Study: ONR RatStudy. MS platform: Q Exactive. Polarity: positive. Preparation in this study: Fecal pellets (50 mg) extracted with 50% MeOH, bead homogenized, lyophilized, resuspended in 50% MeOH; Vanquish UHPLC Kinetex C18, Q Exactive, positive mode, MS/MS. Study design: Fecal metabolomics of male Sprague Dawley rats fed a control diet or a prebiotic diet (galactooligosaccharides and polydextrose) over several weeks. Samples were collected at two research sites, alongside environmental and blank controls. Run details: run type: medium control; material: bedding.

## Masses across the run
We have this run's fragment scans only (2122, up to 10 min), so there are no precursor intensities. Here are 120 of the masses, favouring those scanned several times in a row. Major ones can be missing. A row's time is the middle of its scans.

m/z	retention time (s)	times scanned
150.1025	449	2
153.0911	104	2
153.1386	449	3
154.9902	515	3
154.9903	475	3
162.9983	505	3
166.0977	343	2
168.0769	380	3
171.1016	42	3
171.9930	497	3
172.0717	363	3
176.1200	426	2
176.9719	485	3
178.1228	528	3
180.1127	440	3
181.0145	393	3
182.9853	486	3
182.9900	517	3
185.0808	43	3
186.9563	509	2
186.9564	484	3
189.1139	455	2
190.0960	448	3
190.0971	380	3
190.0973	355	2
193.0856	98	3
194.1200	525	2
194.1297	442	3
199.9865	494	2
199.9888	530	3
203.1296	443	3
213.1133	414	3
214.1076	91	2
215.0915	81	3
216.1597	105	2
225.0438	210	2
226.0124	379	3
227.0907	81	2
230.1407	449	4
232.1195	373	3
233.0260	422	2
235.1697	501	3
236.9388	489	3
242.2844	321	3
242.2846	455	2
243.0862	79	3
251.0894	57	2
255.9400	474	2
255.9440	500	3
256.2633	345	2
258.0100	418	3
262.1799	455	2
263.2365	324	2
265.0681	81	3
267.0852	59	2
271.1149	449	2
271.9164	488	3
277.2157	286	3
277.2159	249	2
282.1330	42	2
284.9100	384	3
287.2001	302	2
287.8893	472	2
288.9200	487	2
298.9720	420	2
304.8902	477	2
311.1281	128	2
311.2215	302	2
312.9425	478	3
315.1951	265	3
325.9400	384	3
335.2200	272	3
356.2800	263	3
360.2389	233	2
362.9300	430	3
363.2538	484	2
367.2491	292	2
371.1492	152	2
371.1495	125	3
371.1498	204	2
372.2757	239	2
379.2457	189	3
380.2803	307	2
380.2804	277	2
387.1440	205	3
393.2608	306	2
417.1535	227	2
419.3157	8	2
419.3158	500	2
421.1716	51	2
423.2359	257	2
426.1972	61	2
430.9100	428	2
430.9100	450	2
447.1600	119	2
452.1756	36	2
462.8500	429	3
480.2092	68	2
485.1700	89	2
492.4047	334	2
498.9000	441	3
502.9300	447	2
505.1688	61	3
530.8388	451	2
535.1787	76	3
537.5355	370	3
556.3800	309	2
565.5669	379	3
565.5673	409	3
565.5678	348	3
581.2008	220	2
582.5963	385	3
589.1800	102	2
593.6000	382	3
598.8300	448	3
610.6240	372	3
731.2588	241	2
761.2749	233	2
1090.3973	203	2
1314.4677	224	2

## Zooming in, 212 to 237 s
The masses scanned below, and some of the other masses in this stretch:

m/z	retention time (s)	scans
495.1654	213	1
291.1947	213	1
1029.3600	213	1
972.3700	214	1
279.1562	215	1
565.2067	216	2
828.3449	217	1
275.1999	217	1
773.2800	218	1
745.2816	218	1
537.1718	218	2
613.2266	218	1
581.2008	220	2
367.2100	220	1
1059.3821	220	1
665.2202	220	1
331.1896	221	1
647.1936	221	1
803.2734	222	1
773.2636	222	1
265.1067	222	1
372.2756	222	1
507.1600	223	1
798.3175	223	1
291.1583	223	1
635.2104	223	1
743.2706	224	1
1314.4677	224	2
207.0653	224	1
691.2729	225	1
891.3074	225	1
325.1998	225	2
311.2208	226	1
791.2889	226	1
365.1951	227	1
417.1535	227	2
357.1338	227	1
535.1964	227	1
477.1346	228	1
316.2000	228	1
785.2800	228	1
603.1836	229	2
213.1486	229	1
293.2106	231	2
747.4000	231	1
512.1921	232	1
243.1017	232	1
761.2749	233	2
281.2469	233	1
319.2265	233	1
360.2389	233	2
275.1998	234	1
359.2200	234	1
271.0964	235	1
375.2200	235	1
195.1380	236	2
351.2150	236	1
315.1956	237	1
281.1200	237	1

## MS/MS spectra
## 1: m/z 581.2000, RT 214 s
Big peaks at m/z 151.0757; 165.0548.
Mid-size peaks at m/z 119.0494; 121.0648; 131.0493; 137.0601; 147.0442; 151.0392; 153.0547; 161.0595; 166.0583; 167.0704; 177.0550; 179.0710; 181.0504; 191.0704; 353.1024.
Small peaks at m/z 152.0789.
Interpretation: Best ion formula, uncertain: C31H33O11+. This scan alone may not settle the call.
Assigned peaks:
119.0494 C8H7O+
121.0648 C8H9O+
131.0493 C9H7O+
137.0601 C8H9O2+
147.0442 C9H7O2+
151.0392 C8H7O3+
151.0757 C9H11O2+
153.0547 C8H9O3+
161.0595 C10H9O2+
165.0548 C9H9O3+
167.0704 C9H11O3+
177.0550 C10H9O3+
179.0710 C10H11O3+
181.0504 C9H9O4+
191.0704 C11H11O3+
353.1024 C20H17O6+

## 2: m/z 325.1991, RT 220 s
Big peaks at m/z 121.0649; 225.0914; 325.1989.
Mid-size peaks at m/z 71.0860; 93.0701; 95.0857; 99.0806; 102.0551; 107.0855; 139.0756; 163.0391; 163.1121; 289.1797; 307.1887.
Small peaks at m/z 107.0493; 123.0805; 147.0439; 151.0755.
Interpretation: Losses from the precursor: H2O to 307.1887. Fragments with one fitting formula: 107.0855 C8H11+, 102.0551 C4H8NO2+, 95.0857 C7H11+, 93.0701 C7H9+, 71.0860 C5H11+. No confident formula. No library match.

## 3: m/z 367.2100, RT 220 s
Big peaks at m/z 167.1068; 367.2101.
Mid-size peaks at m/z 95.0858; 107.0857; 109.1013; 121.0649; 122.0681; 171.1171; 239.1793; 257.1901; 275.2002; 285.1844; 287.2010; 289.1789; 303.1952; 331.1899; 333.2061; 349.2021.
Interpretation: Likely formula C20H30O6 ([M+H]+, ion C20H31O6+).
Assigned peaks:
95.0858 C7H11+
107.0857 C8H11+
109.1013 C8H13+
121.0649 C8H9O+
167.1068 C10H15O2+
171.1171 C13H15+ (loss of C7H16O6)
239.1793 C18H23+
257.1901 C18H25O+ (loss of C2H6O5)
275.2002 C18H27O2+ (loss of C2H4O4)
285.1844 C19H25O2+
287.2010 C19H27O2+ (loss of CH4O4)
289.1789 C18H25O3+ (loss of C2H6O3)
303.1952 C19H27O3+ (loss of CH2O2 + H2O)
331.1899 C20H27O4+ (loss of 2 H2O)
349.2021 C20H29O5+ (loss of H2O)
367.2101 C20H31O6+ (precursor)

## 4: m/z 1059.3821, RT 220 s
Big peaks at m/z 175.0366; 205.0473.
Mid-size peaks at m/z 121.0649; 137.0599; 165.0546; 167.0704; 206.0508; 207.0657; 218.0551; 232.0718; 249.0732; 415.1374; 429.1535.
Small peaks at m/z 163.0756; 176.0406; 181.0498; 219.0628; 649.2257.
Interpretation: Best ion formula, uncertain: C53H64NaO21+.
Assigned peaks:
121.0649 C8H9O+
137.0599 C8H9O2+
165.0546 C9H9O3+
167.0704 C9H11O3+
175.0366 C8H8NaO3+
181.0498 C9H9O4+
205.0473 C9H10NaO4+
207.0657 C11H11O4+
218.0551 C10H11NaO4+•
232.0718 C11H13NaO4+•
249.0732 C11H14NaO5+

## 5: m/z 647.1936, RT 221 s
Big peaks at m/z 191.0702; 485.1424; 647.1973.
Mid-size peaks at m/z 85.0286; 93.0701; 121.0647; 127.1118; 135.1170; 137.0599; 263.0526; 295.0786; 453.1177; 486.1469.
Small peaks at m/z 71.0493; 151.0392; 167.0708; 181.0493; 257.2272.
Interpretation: Best ion formula, uncertain: C29H36NaO15+.
Assigned peaks:
85.0286 C4H5O2+
93.0701 C7H9+
121.0647 C8H9O+
127.1118 C8H15O+
135.1170 C10H15+
137.0599 C8H9O2+
167.0708 C9H11O3+
181.0493 C9H9O4+
191.0702 C11H11O3+
263.0526 C11H12NaO6+
295.0786 C12H16NaO7+
453.1177 C22H22NaO9+ (loss of C7H14O6)
485.1424 C23H26NaO10+ (loss of C6H10O5)
647.1973 C29H36NaO15+ (precursor)

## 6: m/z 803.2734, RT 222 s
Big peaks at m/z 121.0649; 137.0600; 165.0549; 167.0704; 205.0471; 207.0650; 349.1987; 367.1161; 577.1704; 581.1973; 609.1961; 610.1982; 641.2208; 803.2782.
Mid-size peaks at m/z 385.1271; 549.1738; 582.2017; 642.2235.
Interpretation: Losses from the precursor: C6H10O5 to 641.2208. No confident formula. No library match.

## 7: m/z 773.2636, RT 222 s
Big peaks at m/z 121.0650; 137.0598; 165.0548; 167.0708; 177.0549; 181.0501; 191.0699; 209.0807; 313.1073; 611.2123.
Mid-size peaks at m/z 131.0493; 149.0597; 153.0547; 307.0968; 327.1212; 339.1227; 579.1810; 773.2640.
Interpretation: Losses from the precursor: C6H10O5 to 611.2123. No confident formula. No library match.

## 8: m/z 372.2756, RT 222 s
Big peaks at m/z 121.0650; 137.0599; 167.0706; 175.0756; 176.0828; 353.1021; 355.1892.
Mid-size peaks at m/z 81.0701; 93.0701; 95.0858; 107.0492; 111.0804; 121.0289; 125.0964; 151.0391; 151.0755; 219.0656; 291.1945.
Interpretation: Best ion formula, uncertain: C20H38NO5+.
Assigned peaks:
81.0701 C6H9+
93.0701 C7H9+
95.0858 C7H11+
107.0492 C7H7O+
111.0804 C7H11O+
121.0289 C7H5O2+
121.0650 C8H9O+
125.0964 C8H13O+
137.0599 C8H9O2+
151.0391 C8H7O3+
151.0755 C9H11O2+
167.0706 C9H11O3+
175.0756 C11H11O2+
176.0828 C11H12O2+•
291.1945 C18H27O3+

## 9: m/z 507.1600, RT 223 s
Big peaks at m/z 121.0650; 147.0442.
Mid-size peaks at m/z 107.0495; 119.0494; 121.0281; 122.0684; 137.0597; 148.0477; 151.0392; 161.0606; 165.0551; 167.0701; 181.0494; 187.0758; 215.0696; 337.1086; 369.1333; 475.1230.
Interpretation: Fragments with one fitting formula: 107.0495 C7H7O+. Candidate ion formulas, none certain: C23H27N2O11+ 0.17. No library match.

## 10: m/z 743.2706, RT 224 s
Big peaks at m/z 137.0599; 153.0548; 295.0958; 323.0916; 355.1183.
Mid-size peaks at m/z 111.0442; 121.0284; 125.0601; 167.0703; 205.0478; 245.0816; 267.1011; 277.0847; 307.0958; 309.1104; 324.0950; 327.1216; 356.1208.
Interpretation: Best ion formula, uncertain: C41H43O13+. This ion alone may not settle the call.
Assigned peaks:
111.0442 C6H7O2+
121.0284 C7H5O2+
125.0601 C7H9O2+
137.0599 C8H9O2+
153.0548 C8H9O3+
167.0703 C9H11O3+
245.0816 C14H13O4+
267.1011 C17H15O3+
277.0847 C18H13O3+
295.0958 C18H15O4+
307.0958 C19H15O4+
323.0916 C19H15O5+
327.1216 C19H19O5+
355.1183 C20H19O6+

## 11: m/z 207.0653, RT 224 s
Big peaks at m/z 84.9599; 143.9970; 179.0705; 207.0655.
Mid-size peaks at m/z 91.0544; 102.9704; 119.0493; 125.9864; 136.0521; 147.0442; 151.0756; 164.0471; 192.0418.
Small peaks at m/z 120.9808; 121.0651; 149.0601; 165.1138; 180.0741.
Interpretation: Best ion formula, uncertain: C11H11O4+.

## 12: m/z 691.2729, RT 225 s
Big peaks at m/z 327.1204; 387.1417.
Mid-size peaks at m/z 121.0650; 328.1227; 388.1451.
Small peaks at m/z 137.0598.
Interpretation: Best ion formula, uncertain: C36H44NaO12+.
Assigned peaks:
121.0650 C8H9O+
327.1204 C17H20NaO5+
387.1417 C19H24NaO7+

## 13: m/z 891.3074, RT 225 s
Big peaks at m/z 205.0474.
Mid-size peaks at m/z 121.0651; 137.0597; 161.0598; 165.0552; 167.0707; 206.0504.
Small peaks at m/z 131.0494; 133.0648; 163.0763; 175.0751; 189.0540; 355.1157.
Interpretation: Best ion formula, uncertain: C44H52NaO18+. This ion alone may not settle the call.
Assigned peaks:
121.0651 C8H9O+
137.0597 C8H9O2+
161.0598 C10H9O2+
165.0552 C9H9O3+
167.0707 C9H11O3+
175.0751 C11H11O2+
205.0474 C9H10NaO4+

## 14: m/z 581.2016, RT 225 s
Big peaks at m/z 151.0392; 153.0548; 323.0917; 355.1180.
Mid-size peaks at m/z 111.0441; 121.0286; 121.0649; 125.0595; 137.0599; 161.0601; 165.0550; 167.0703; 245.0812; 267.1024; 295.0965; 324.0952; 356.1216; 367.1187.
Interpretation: Best ion formula, uncertain: C31H33O11+.
Assigned peaks:
111.0441 C6H7O2+
121.0286 C7H5O2+
121.0649 C8H9O+
125.0595 C7H9O2+
137.0599 C8H9O2+
151.0392 C8H7O3+
153.0548 C8H9O3+
161.0601 C10H9O2+
165.0550 C9H9O3+
167.0703 C9H11O3+
245.0812 C14H13O4+
267.1024 C17H15O3+
295.0965 C18H15O4+
323.0917 C19H15O5+
355.1180 C20H19O6+
367.1187 C21H19O6+

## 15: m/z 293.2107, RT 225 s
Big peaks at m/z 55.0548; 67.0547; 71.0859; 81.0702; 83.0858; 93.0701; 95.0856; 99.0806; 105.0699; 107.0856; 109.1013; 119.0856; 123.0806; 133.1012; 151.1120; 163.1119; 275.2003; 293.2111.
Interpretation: The ion is C18H29O3+. Class: Fatty Acyls.
Assigned peaks:
55.0548 C4H7+
67.0547 C5H7+
71.0859 C5H11+
81.0702 C6H9+
83.0858 C6H11+
93.0701 C7H9+
95.0856 C7H11+ (loss of C11H18O3)
99.0806 C6H11O+ (loss of C12H18O2)
105.0699 C8H9+ (loss of C10H20O3)
107.0856 C8H11+ (loss of C10H18O3)
109.1013 C8H13+ (loss of C10H16O3)
119.0856 C9H11+ (loss of C9H18O3)
123.0806 C8H11O+ (loss of C10H18O2)
133.1012 C10H13+ (loss of C8H16O3)
151.1120 C10H15O+ (loss of C8H14O2)
163.1119 C11H15O+ (loss of C7H14O2)
275.2003 C18H27O2+ (loss of H2O)
293.2111 C18H29O3+ (precursor)

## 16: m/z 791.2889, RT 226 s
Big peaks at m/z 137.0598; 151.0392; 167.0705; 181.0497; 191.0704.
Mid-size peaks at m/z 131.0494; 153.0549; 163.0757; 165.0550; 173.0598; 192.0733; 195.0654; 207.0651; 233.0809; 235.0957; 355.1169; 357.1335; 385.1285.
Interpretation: Best ion formula, uncertain: C42H47O15+.
Assigned peaks:
131.0494 C9H7O+
137.0598 C8H9O2+
151.0392 C8H7O3+
153.0549 C8H9O3+
163.0757 C10H11O2+
165.0550 C9H9O3+
167.0705 C9H11O3+
173.0598 C11H9O2+
181.0497 C9H9O4+
191.0704 C11H11O3+
195.0654 C10H11O4+
207.0651 C11H11O4+
233.0809 C13H13O4+
235.0957 C13H15O4+
355.1169 C20H19O6+
357.1335 C20H21O6+
385.1285 C21H21O7+

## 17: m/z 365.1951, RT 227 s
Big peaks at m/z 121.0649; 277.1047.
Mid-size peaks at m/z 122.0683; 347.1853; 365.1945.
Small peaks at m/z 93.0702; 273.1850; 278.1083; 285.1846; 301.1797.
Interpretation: Likely formula C20H28O6 ([M+H]+, ion C20H29O6+). This scan alone may not settle the call.
Assigned peaks:
121.0649 C8H9O+
301.1797 C19H25O3+ (loss of CH2O2 + H2O)
347.1853 C20H27O5+ (loss of H2O)
365.1945 C20H29O6+ (precursor)

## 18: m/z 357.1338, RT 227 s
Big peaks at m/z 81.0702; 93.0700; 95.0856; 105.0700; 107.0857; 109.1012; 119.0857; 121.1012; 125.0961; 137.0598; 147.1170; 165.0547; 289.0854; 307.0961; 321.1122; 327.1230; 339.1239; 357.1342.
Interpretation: Best ion formula, uncertain: C20H21O6+.
Assigned peaks:
81.0702 C6H9+
93.0700 C7H9+
95.0856 C7H11+
105.0700 C8H9+
107.0857 C8H11+
109.1012 C8H13+
119.0857 C9H11+
121.1012 C9H13+
125.0961 C8H13O+
137.0598 C8H9O2+
147.1170 C11H15+
165.0547 C9H9O3+ (loss of C11H12O3)
289.0854 C19H13O3+
307.0961 C19H15O4+
321.1122 C20H17O4+ (loss of 2 H2O)
327.1230 C19H19O5+ (loss of CH2O)
339.1239 C20H19O5+ (loss of H2O)
357.1342 C20H21O6+ (precursor)

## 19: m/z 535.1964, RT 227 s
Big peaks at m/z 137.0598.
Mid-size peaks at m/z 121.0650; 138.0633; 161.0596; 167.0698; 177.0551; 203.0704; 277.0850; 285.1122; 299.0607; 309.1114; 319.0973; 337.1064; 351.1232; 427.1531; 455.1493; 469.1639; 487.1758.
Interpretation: Tentatively COc1cc(C2Oc3c(OC)cc(C4Oc5c(OC)cc(C=CC=O)cc5C4CO)cc3C2CO)ccc1O or a related isomer (C30H30O9, [M+H]+).
Assigned peaks:
121.0650 C8H9O+
137.0598 C8H9O2+
161.0596 C10H9O2+
167.0698 C9H11O3+
177.0551 C10H9O3+
203.0704 C12H11O3+
277.0850 C18H13O3+
285.1122 C17H17O4+
309.1114 C19H17O4+
319.0973 C20H15O4+
337.1064 C20H17O5+ (loss of C10H14O4)
351.1232 C21H19O5+ (loss of C9H12O4)
427.1531 C27H23O5+ (loss of C3H8O4)
455.1493 C28H23O6+
469.1639 C29H25O6+
487.1758 C29H27O7+ (loss of CH4O2)
Chance of each structure for C30H30O9 [M+H]+:
COc1cc(C2Oc3c(OC)cc(C4Oc5c(OC)cc(C=CC=O)cc5C4CO)cc3C2CO)ccc1O: 0.43
other: 0.57

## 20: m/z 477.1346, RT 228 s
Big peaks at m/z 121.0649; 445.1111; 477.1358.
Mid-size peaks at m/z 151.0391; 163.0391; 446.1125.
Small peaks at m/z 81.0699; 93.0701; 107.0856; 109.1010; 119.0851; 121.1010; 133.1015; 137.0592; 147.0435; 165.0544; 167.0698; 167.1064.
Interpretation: Fragments with one fitting formula: 121.1010 C9H13+, 107.0856 C8H11+, 93.0701 C7H9+. Candidate ion formulas, none certain: C18H25N2O13+ 0.28. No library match.

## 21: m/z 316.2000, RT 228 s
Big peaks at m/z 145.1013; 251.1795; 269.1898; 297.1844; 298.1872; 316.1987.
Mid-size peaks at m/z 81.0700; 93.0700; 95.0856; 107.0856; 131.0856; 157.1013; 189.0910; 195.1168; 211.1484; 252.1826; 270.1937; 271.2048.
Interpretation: Candidate ion formulas, none certain: C18H26N3O2+ 0.66. Top candidate: [M+H]+ of C18H25N3O2. Under C18H26N3O2+: fragment formulas: 211.1484 C16H19+, 195.1168 C15H15+, 189.0910 C12H13O2+, 157.1013 C12H13+, 145.1013 C11H13+, 131.0856 C10H11+, 107.0856 C8H11+, 95.0856 C7H11+, 93.0700 C7H9+, 81.0700 C6H9+. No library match.

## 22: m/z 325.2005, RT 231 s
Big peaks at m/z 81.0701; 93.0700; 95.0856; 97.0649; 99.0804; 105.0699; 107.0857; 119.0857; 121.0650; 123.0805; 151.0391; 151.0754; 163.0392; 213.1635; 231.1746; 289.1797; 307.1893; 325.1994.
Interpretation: The ion is C18H29O5+.
Assigned peaks:
81.0701 C6H9+
93.0700 C7H9+
95.0856 C7H11+
97.0649 C6H9O+
99.0804 C6H11O+
105.0699 C8H9+
107.0857 C8H11+
119.0857 C9H11+
121.0650 C8H9O+
123.0805 C8H11O+
151.0391 C8H7O3+ (loss of C10H22O2)
151.0754 C9H11O2+ (loss of C9H18O3)
163.0392 C9H7O3+
213.1635 C16H21+
231.1746 C16H23O+ (loss of C2H6O4)
289.1797 C18H25O3+ (loss of 2 H2O)
307.1893 C18H27O4+ (loss of H2O)
325.1994 C18H29O5+ (precursor)

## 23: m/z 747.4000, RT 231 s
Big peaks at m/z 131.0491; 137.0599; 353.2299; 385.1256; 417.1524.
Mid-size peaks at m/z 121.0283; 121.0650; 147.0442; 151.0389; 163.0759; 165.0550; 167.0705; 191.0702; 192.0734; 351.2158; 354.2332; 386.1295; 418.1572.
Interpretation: Fragments with one fitting formula: 121.0650 C8H9O+. No confident formula. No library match.

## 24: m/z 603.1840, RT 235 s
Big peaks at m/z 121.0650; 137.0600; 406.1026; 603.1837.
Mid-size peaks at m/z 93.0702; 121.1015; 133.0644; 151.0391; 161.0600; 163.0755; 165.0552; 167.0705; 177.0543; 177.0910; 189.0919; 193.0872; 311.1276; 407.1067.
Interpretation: Fragments with one fitting formula: 121.1015 C9H13+, 93.0702 C7H9+. Candidate ion formulas, none certain: C26H36O14P+ 0.20. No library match.

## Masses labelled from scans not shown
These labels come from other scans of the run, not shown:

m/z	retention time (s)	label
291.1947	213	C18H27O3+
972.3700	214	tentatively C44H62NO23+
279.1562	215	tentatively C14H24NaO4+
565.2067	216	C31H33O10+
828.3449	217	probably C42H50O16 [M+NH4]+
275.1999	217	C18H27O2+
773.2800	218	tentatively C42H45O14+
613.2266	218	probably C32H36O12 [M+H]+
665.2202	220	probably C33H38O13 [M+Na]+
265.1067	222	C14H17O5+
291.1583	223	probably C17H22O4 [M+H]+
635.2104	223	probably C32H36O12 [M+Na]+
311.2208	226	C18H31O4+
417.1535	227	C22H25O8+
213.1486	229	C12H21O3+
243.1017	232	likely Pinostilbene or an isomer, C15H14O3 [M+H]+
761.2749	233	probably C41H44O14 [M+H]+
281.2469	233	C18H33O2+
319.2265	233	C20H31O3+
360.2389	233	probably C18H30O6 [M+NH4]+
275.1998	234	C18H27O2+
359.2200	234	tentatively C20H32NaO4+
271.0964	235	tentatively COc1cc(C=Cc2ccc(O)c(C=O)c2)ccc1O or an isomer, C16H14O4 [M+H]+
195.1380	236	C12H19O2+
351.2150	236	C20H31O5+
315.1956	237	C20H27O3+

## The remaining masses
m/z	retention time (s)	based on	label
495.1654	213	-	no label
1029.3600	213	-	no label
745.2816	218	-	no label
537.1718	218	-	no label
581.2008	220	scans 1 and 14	tentatively C31H33O11+
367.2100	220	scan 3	probably C20H30O6 [M+H]+
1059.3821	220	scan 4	tentatively C53H64NaO21+
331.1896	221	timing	probably [M+H-2H2O]+ of the molecule that gives 367.2100 (C20H30O6)
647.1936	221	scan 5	tentatively C29H36NaO15+
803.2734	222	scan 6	no label
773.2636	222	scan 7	no label
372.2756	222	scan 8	tentatively C20H38NO5+
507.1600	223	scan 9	no label
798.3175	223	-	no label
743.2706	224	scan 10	tentatively C41H43O13+
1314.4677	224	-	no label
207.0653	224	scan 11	tentatively C11H11O4+
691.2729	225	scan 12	tentatively C36H44NaO12+
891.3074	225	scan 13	tentatively C44H52NaO18+
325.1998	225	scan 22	C18H29O5+
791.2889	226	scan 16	tentatively C42H47O15+
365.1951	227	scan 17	probably C20H28O6 [M+H]+
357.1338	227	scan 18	tentatively C20H21O6+
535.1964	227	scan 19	tentatively COc1cc(C2Oc3c(OC)cc(C4Oc5c(OC)cc(C=CC=O)cc5C4CO)cc3C2CO)ccc1O or an isomer, C30H30O9 [M+H]+
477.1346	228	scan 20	no label
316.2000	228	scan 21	no label
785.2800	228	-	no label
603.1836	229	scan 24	no label
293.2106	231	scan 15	C18H29O3+
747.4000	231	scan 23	no label
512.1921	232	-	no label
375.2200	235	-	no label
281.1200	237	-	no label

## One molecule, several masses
- At 220 s, 2 masses probably come from one molecule, C20H30O6: 367.2100 [M+H]+ and 331.1896 [M+H-2H2O]+.